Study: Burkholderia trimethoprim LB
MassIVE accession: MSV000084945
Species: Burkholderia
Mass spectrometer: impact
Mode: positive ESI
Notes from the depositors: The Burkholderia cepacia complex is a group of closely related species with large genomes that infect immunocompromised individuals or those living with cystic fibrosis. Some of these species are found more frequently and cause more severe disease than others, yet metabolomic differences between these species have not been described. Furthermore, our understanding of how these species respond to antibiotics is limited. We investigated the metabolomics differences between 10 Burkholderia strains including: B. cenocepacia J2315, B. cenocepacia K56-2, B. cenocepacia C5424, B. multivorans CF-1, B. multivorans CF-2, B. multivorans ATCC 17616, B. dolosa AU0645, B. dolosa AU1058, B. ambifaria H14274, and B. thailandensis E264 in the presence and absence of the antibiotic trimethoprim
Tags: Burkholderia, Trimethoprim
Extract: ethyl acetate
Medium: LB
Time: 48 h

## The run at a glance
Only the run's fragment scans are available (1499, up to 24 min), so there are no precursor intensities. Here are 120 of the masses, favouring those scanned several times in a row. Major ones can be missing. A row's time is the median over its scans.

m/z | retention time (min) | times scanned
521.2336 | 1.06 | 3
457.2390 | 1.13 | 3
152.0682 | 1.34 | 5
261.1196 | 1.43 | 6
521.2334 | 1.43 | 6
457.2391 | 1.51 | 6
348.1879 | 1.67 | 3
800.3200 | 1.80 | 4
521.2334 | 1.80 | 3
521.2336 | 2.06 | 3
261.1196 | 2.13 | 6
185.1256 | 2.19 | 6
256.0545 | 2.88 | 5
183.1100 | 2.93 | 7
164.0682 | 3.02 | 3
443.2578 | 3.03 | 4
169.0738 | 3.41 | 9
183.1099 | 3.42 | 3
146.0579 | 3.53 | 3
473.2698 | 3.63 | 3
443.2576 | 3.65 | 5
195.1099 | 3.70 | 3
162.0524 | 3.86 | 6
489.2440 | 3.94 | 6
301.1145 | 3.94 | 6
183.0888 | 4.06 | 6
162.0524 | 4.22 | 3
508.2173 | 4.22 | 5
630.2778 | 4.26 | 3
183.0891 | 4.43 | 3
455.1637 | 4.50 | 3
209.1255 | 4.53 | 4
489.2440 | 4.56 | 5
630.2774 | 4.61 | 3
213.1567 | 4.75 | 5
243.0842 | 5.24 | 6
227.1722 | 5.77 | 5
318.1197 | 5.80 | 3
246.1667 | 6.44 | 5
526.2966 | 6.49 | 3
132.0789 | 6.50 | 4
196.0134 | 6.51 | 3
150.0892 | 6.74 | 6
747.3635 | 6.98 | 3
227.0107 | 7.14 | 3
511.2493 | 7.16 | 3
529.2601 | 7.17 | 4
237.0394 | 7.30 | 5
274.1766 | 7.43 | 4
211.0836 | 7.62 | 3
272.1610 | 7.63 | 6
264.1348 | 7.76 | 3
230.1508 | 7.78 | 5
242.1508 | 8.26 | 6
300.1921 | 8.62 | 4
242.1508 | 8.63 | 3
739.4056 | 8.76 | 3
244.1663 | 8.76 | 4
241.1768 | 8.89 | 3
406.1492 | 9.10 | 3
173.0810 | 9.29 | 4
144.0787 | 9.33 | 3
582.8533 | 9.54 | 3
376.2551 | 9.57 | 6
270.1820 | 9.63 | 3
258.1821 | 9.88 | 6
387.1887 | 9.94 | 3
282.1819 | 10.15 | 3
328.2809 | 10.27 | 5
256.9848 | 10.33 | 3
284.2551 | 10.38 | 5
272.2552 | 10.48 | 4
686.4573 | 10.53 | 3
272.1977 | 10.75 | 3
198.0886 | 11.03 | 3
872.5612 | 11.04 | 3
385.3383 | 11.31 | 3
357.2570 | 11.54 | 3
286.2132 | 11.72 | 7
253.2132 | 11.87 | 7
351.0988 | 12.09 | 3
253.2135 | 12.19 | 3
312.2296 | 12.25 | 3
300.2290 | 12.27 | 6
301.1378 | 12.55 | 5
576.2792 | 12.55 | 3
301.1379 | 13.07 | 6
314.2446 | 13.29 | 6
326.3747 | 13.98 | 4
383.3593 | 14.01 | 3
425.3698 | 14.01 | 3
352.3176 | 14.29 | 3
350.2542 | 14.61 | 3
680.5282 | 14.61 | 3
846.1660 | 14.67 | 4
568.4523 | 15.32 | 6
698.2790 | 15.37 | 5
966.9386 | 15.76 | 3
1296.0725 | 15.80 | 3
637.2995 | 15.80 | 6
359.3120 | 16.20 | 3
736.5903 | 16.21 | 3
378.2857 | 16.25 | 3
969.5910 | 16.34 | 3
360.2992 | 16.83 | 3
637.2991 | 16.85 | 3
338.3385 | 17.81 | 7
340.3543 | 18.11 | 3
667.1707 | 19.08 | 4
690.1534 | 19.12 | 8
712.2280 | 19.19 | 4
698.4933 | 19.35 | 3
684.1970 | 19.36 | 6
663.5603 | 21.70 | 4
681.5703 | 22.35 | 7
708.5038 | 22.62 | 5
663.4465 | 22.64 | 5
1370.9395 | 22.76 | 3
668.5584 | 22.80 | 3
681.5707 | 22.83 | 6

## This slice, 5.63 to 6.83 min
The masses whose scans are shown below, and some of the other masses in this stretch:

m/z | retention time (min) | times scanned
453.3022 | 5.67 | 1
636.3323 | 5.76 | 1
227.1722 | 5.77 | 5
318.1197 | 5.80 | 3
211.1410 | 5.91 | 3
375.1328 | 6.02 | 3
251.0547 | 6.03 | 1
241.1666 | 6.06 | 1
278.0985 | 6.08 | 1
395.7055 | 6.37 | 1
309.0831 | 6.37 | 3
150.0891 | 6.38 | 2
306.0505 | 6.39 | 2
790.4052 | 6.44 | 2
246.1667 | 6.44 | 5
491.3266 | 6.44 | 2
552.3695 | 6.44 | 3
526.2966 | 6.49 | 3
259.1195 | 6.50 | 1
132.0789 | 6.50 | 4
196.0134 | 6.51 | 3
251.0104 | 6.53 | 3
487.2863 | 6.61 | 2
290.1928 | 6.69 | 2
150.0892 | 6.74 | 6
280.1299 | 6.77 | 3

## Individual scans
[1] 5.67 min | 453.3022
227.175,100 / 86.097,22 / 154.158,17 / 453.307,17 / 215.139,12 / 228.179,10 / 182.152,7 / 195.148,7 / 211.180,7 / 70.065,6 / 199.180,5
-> Ion formula probably C23H41N4O5+. Confidence 0.70.
Assigned peaks:
  453.307 C23H41N4O5+ precursor
  227.175 C12H23N2O2+
  215.139 C10H19N2O3+
  211.180 C12H23N2O+
  199.180 C11H23N2O+
  195.148 C11H19N2O+
  154.158 C10H20N+
  86.097 C5H12N+
  70.065 C4H8N+

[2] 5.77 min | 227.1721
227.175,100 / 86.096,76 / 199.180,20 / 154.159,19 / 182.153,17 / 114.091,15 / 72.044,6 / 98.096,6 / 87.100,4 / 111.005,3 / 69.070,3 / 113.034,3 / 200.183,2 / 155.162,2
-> Small ions: 154.159 C10H20N+, 86.096 C5H12N+. Commonly read as 86.096 (leucine or isoleucine immonium), though other structures fit.

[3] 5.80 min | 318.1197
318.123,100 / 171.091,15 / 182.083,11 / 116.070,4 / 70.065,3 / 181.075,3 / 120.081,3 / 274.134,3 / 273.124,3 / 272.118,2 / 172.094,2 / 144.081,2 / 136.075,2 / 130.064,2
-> Ion formula probably C19H16N3O2+. Confidence 0.83.
Assigned peaks:
  318.123 C19H16N3O2+ precursor
  274.134 C18H16N3+
  272.118 C18H14N3+
  181.075 C12H9N2+
  171.091 C11H11N2+
  144.081 C10H10N+
  136.075 C8H10NO+
  130.064 C9H8N+
  120.081 C8H10N+
  70.065 C4H8N+

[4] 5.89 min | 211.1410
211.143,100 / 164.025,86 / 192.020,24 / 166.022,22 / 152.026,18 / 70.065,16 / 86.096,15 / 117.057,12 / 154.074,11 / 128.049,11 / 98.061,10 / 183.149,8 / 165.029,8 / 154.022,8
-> Small ions: 86.096 C5H12N+, 70.065 C4H8N+. Commonly read as 86.096 (leucine or isoleucine immonium), 70.065 (proline immonium), though other structures fit.

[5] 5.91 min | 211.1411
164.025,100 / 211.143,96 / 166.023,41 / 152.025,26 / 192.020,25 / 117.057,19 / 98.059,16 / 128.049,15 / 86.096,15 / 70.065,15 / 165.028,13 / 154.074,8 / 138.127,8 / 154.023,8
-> Small ions: 86.096 C5H12N+, 70.065 C4H8N+.

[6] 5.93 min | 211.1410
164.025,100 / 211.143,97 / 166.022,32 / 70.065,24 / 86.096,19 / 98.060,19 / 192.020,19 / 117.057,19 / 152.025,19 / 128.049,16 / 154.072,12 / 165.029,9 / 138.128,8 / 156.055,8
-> Small ions: 138.128 C9H16N+, 86.096 C5H12N+, 70.065 C4H8N+. Commonly read as 86.096 (leucine or isoleucine immonium), 70.065 (proline immonium), though other structures fit.

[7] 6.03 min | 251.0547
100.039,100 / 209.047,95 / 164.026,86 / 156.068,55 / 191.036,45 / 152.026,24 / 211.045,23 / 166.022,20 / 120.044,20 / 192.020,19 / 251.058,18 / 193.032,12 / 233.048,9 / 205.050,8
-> Small ions: 100.039 C4H6NO2+.

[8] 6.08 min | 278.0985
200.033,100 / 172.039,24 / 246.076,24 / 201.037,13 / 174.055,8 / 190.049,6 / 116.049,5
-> Candidate ion formulas, none certain: C10H20N3O2S2+ 0.09.

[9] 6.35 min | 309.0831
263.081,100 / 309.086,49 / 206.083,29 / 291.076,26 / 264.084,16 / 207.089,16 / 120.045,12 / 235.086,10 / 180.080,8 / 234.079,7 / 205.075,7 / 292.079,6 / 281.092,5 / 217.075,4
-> Likely Flazin, O=C(O)c1cc2c([nH]c3ccccc32)c(-c2ccc(CO)o2)n1 (C17H12N2O4, [M+H]+). Confidence 0.80. Likely class: Harmala alkaloids.
Assigned peaks:
  309.086 C17H13N2O4+ precursor
  291.076 C17H11N2O3+
  281.092 C16H13N2O3+
  263.081 C16H11N2O2+
  235.086 C15H11N2O+
  217.075 C15H9N2+
  205.075 C14H9N2+
  180.080 C13H10N+
  120.045 C7H6NO+
Structure candidates for C17H12N2O4 [M+H]+, most likely first:
  Flazin, O=C(O)c1cc2c([nH]c3ccccc32)c(-c2ccc(CO)o2)n1 80%
  not listed 20%

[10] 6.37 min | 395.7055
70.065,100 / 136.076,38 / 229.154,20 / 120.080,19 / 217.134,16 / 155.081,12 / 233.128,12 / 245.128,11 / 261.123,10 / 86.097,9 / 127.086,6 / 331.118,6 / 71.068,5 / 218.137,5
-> Small ions: 86.097 C5H12N+, 70.065 C4H8N+. Commonly read as 70.065 (proline immonium), though other structures fit.

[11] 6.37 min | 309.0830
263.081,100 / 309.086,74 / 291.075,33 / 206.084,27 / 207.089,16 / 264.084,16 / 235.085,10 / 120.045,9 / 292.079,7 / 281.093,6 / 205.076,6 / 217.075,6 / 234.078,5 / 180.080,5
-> Likely Flazin, O=C(O)c1cc2c([nH]c3ccccc32)c(-c2ccc(CO)o2)n1 (C17H12N2O4, [M+H]+). Confidence 0.80. Likely class: Harmala alkaloids.
Assigned peaks:
  309.086 C17H13N2O4+ precursor
  291.075 C17H11N2O3+
  281.093 C16H13N2O3+
  263.081 C16H11N2O2+
  235.085 C15H11N2O+
  217.075 C15H9N2+
  205.076 C14H9N2+
  180.080 C13H10N+
  120.045 C7H6NO+
Structure candidates for C17H12N2O4 [M+H]+, most likely first:
  Flazin, O=C(O)c1cc2c([nH]c3ccccc32)c(-c2ccc(CO)o2)n1 80%
  not listed 20%

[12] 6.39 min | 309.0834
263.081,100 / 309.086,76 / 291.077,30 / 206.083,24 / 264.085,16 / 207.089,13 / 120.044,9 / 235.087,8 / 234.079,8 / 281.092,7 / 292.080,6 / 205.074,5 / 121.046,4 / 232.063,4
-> Likely Flazin, O=C(O)c1cc2c([nH]c3ccccc32)c(-c2ccc(CO)o2)n1 (C17H12N2O4, [M+H]+). Confidence 0.80. Likely class: Harmala alkaloids.
Assigned peaks:
  309.086 C17H13N2O4+ precursor
  291.077 C17H11N2O3+
  281.092 C16H13N2O3+
  263.081 C16H11N2O2+
  235.087 C15H11N2O+
  205.074 C14H9N2+
  120.044 C7H6NO+
Structure candidates for C17H12N2O4 [M+H]+, most likely first:
  Flazin, O=C(O)c1cc2c([nH]c3ccccc32)c(-c2ccc(CO)o2)n1 80%
  not listed 20%

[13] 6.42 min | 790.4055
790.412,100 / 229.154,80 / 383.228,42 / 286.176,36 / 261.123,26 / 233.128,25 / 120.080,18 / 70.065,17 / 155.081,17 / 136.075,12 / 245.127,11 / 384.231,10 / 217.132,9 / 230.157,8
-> [M+H]+ of C41H55N7O9; probably CCC(C)C(NC(=O)C1CCCN1C(=O)CNC(=O)C1CCCN1C(=O)C(Cc1ccccc1)NC(=O)C1CCCN1C(=O)C(N)Cc1ccc(O)cc1)C(=O)O or a near isomer. Confidence 0.73.
Assigned peaks:
  790.412 C41H56N7O9+ precursor
  261.123 C14H17N2O3+
  245.127 C14H17N2O2+
  233.128 C13H17N2O2+
  229.154 C11H21N2O3+
  217.132 C13H17N2O+
  155.081 C7H11N2O2+
  136.075 C8H10NO+
  120.080 C8H10N+
  70.065 C4H8N+

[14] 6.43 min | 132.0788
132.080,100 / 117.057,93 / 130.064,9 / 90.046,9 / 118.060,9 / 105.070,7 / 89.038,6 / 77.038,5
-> Small ions: 105.070 C8H9+, 89.038 C7H5+, 77.038 C6H5+.

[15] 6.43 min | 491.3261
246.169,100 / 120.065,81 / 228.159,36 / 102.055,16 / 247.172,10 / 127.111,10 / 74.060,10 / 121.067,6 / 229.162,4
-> Possibly a dimer of the ion at 246.169. Small ions: 120.065 C4H10NO3+, 102.055 C4H8NO2+, 74.060 C3H8NO+.

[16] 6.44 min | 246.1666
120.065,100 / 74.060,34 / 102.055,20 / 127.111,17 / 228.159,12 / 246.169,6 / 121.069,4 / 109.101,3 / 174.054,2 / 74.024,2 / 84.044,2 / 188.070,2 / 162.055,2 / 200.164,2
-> Unknown.

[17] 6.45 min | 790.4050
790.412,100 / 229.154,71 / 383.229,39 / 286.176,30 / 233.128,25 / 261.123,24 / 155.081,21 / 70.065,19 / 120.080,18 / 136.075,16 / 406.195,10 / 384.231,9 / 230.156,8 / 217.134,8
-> [M+H]+ of C41H55N7O9; probably CCC(C)C(NC(=O)C1CCCN1C(=O)CNC(=O)C1CCCN1C(=O)C(Cc1ccccc1)NC(=O)C1CCCN1C(=O)C(N)Cc1ccc(O)cc1)C(=O)O or a near isomer. Confidence 0.75.
Assigned peaks:
  790.412 C41H56N7O9+ precursor
  261.123 C14H17N2O3+
  233.128 C13H17N2O2+
  229.154 C11H21N2O3+
  217.134 C13H17N2O+
  155.081 C7H11N2O2+
  136.075 C8H10NO+
  120.080 C8H10N+
  70.065 C4H8N+

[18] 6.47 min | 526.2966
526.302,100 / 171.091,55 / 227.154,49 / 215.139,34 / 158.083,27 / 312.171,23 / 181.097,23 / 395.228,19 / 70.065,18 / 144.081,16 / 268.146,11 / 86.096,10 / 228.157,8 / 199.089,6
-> Ion formula probably C28H40N5O5+. Confidence 0.66.
Assigned peaks:
  526.302 C28H40N5O5+ precursor
  395.228 C19H31N4O5+
  312.171 C18H22N3O2+
  227.154 C15H19N2+
  215.139 C10H19N2O3+
  181.097 C9H13N2O2+
  171.091 C11H11N2+
  144.081 C10H10N+
  86.096 C5H12N+
  70.065 C4H8N+
Structure candidates for C28H39N5O5 [M+H]+, most likely first:
  CC(C)CC1NC(C(=O)NCC(=O)N2CCCC2C(=O)NC(C(=O)O)C(C)C)Cc2c[nH]c3cccc1c23 (in silico) 11%
  not listed 89%

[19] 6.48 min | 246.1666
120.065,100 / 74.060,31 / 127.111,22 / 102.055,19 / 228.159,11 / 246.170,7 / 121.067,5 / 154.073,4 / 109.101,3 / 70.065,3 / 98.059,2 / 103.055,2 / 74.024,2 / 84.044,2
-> Not annotated.

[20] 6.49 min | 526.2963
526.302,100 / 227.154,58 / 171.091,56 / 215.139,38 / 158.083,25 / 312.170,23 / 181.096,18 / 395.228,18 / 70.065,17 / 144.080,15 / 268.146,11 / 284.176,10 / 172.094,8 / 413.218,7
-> Ion formula probably C28H40N5O5+. Confidence 0.66.
Assigned peaks:
  526.302 C28H40N5O5+ precursor
  413.218 C22H29N4O4+
  395.228 C19H31N4O5+
  312.170 C18H22N3O2+
  284.176 C17H22N3O+
  227.154 C15H19N2+
  215.139 C10H19N2O3+
  181.096 C9H13N2O2+
  171.091 C11H11N2+
  144.080 C10H10N+
  70.065 C4H8N+
Structure candidates for C28H39N5O5 [M+H]+, most likely first:
  CC(C)CC1NC(C(=O)NCC(=O)N2CCCC2C(=O)NC(C(=O)O)C(C)C)Cc2c[nH]c3cccc1c23 (in silico) 11%
  not listed 89%

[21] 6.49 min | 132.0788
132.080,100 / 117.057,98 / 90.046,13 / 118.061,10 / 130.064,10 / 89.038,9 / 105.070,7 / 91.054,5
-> Small ions: 89.038 C7H5+.

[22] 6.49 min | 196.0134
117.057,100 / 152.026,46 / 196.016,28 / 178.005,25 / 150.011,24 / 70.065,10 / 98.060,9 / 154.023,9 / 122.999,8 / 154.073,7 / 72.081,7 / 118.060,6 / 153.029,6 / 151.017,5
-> Ion C9H7ClNO2+, likely [M+H]+ of C9H6ClNO2; structure open. Confidence 0.89.
Assigned peaks:
  196.016 C9H7ClNO2+ precursor
  178.005 C9H5ClNO+
  152.026 C8H7ClN+
  150.011 C8H5ClN+
  122.999 C7H4Cl+
Structure candidates for C9H6ClNO2 [M+H]+, most likely first:
  5-Chloroindole-2-carboxylic acid, O=C(O)c1cc2cc(Cl)ccc2[nH]1 11%
  not listed 89%

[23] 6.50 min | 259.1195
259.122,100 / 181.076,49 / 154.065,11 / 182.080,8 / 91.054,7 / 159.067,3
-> Candidate ion formulas, none certain: C13H15N4O2+ 0.67. Top candidate: [M+H]+ of C13H14N4O2. Under C13H15N4O2+: fragment formulas: 181.076 C12H9N2+, 159.067 C8H7N4+, 154.065 C11H8N+, 91.054 C7H7+.

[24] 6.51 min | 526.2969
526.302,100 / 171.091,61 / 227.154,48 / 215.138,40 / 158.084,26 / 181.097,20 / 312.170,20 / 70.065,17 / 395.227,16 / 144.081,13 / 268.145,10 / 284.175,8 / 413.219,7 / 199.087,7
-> Ion formula probably C28H40N5O5+. Confidence 0.66.
Assigned peaks:
  526.302 C28H40N5O5+ precursor
  395.227 C19H31N4O5+
  312.170 C18H22N3O2+
  284.175 C17H22N3O+
  268.145 C16H18N3O+
  227.154 C15H19N2+
  215.138 C10H19N2O3+
  199.087 C12H11N2O+
  181.097 C9H13N2O2+
  171.091 C11H11N2+
  144.081 C10H10N+
  70.065 C4H8N+
Structure candidates for C28H39N5O5 [M+H]+, most likely first:
  CC(C)CC1NC(C(=O)NCC(=O)N2CCCC2C(=O)NC(C(=O)O)C(C)C)Cc2c[nH]c3cccc1c23 (in silico) 11%
  not listed 89%

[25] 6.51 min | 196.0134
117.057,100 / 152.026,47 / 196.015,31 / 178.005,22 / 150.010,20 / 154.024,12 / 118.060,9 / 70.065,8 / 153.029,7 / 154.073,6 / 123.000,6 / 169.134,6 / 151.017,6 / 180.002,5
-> Ion C9H7ClNO2+, likely [M+H]+ of C9H6ClNO2; structure open. Confidence 0.89. Likely class: Indoles and derivatives.
Assigned peaks:
  196.015 C9H7ClNO2+ precursor
  178.005 C9H5ClNO+
  152.026 C8H7ClN+
  150.010 C8H5ClN+
  123.000 C7H4Cl+
Structure candidates for C9H6ClNO2 [M+H]+, most likely first:
  5-Chloroindole-2-carboxylic acid, O=C(O)c1cc2cc(Cl)ccc2[nH]1 11%
  not listed 89%

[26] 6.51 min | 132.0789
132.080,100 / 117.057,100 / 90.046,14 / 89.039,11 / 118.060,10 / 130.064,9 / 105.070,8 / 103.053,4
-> Small ions: 89.039 C7H5+.

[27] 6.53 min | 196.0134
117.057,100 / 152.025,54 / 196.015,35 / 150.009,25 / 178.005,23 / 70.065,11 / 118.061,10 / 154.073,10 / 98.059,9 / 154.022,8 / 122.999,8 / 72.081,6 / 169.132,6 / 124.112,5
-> Ion C9H7ClNO2+, likely [M+H]+ of C9H6ClNO2; structure open. Confidence 0.89.
Assigned peaks:
  196.015 C9H7ClNO2+ precursor
  178.005 C9H5ClNO+
  152.025 C8H7ClN+
  150.009 C8H5ClN+
  122.999 C7H4Cl+
Structure candidates for C9H6ClNO2 [M+H]+, most likely first:
  5-Chloroindole-2-carboxylic acid, O=C(O)c1cc2cc(Cl)ccc2[nH]1 11%
  not listed 89%

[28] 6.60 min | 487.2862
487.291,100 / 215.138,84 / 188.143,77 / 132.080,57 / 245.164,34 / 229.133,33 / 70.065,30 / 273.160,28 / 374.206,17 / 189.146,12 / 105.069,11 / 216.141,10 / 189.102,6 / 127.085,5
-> Ion C26H39N4O5+, likely [M+H]+ of C26H38N4O5; structure open. Confidence 0.77.
Assigned peaks:
  487.291 C26H39N4O5+ precursor
  374.206 C20H28N3O4+
  273.160 C16H21N2O2+
  245.164 C15H21N2O+
  229.133 C14H17N2O+
  215.138 C10H19N2O3+
  189.102 C11H13N2O+
  188.143 C13H18N+
  132.080 C9H10N+
  127.085 C6H11N2O+
  105.069 C8H9+
  70.065 C4H8N+

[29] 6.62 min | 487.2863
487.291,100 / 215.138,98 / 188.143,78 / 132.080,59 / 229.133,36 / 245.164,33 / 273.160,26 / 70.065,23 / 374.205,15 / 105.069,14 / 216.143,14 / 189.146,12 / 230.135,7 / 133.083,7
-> Ion C26H39N4O5+, likely [M+H]+ of C26H38N4O5; structure open. Confidence 0.77.
Assigned peaks:
  487.291 C26H39N4O5+ precursor
  374.205 C20H28N3O4+
  273.160 C16H21N2O2+
  245.164 C15H21N2O+
  229.133 C14H17N2O+
  215.138 C10H19N2O3+
  188.143 C13H18N+
  132.080 C9H10N+
  105.069 C8H9+
  70.065 C4H8N+

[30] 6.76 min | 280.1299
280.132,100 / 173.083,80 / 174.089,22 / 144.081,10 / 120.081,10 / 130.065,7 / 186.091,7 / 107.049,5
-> Ion C18H18NO2+, likely [M+H]+ of C18H17NO2; structure open. Confidence 0.85.
Assigned peaks:
  280.132 C18H18NO2+ precursor
  186.091 C12H12NO+
  144.081 C10H10N+
  130.065 C9H8N+
  120.081 C8H10N+
  107.049 C7H7O+

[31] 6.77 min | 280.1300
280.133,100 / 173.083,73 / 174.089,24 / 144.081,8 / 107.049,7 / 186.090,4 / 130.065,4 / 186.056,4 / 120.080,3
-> Ion C18H18NO2+, likely [M+H]+ of C18H17NO2; structure open. Confidence 0.85. Likely class: Quinolines and derivatives.
Assigned peaks:
  280.133 C18H18NO2+ precursor
  186.090 C12H12NO+
  186.056 C11H8NO2+
  144.081 C10H10N+
  130.065 C9H8N+
  120.080 C8H10N+
  107.049 C7H7O+

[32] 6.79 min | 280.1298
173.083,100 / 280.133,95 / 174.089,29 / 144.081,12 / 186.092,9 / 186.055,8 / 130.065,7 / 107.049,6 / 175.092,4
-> Ion formula probably C16H19NNaO2+. This ion alone may not settle the call. Confidence 0.86.
Assigned peaks:
  280.133 C16H19NNaO2+ precursor
  186.092 C12H12NO+
  186.055 C11H8NO2+
  144.081 C10H10N+
  130.065 C9H8N+
  107.049 C7H7O+

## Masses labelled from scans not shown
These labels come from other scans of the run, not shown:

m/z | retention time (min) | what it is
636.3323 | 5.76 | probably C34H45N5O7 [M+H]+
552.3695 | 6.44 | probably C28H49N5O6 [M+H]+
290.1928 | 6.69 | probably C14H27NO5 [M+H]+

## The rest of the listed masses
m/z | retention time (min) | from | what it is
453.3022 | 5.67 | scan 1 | tentatively C23H41N4O5+
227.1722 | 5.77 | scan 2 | unknown
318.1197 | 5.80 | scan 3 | tentatively C19H16N3O2+
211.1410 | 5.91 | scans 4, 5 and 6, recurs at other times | unknown (perhaps background, or a peak's tail)
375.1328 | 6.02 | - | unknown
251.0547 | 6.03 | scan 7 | unknown
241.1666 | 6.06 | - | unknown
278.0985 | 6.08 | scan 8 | unknown
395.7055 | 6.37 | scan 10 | unknown
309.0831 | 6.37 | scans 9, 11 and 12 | likely Flazin, C17H12N2O4 [M+H]+
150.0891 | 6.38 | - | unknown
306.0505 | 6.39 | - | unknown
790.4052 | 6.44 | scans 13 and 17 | likely CCC(C)C(NC(=O)C1CCCN1C(=O)CNC(=O)C1CCCN1C(=O)C(Cc1ccccc1)NC(=O)C1CCCN1C(=O)C(N)Cc1ccc(O)cc1)C(=O)O or an isomer, C41H55N7O9 [M+H]+
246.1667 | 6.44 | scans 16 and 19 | unknown
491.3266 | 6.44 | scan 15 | unknown
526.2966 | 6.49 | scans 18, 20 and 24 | tentatively C28H40N5O5+
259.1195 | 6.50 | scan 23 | unknown
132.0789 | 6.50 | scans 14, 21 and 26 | unknown
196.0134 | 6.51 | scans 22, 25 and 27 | probably C9H6ClNO2 [M+H]+
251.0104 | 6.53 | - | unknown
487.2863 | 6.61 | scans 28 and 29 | probably C26H38N4O5 [M+H]+
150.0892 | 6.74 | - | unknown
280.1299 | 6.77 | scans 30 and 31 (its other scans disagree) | probably C18H17NO2 [M+H]+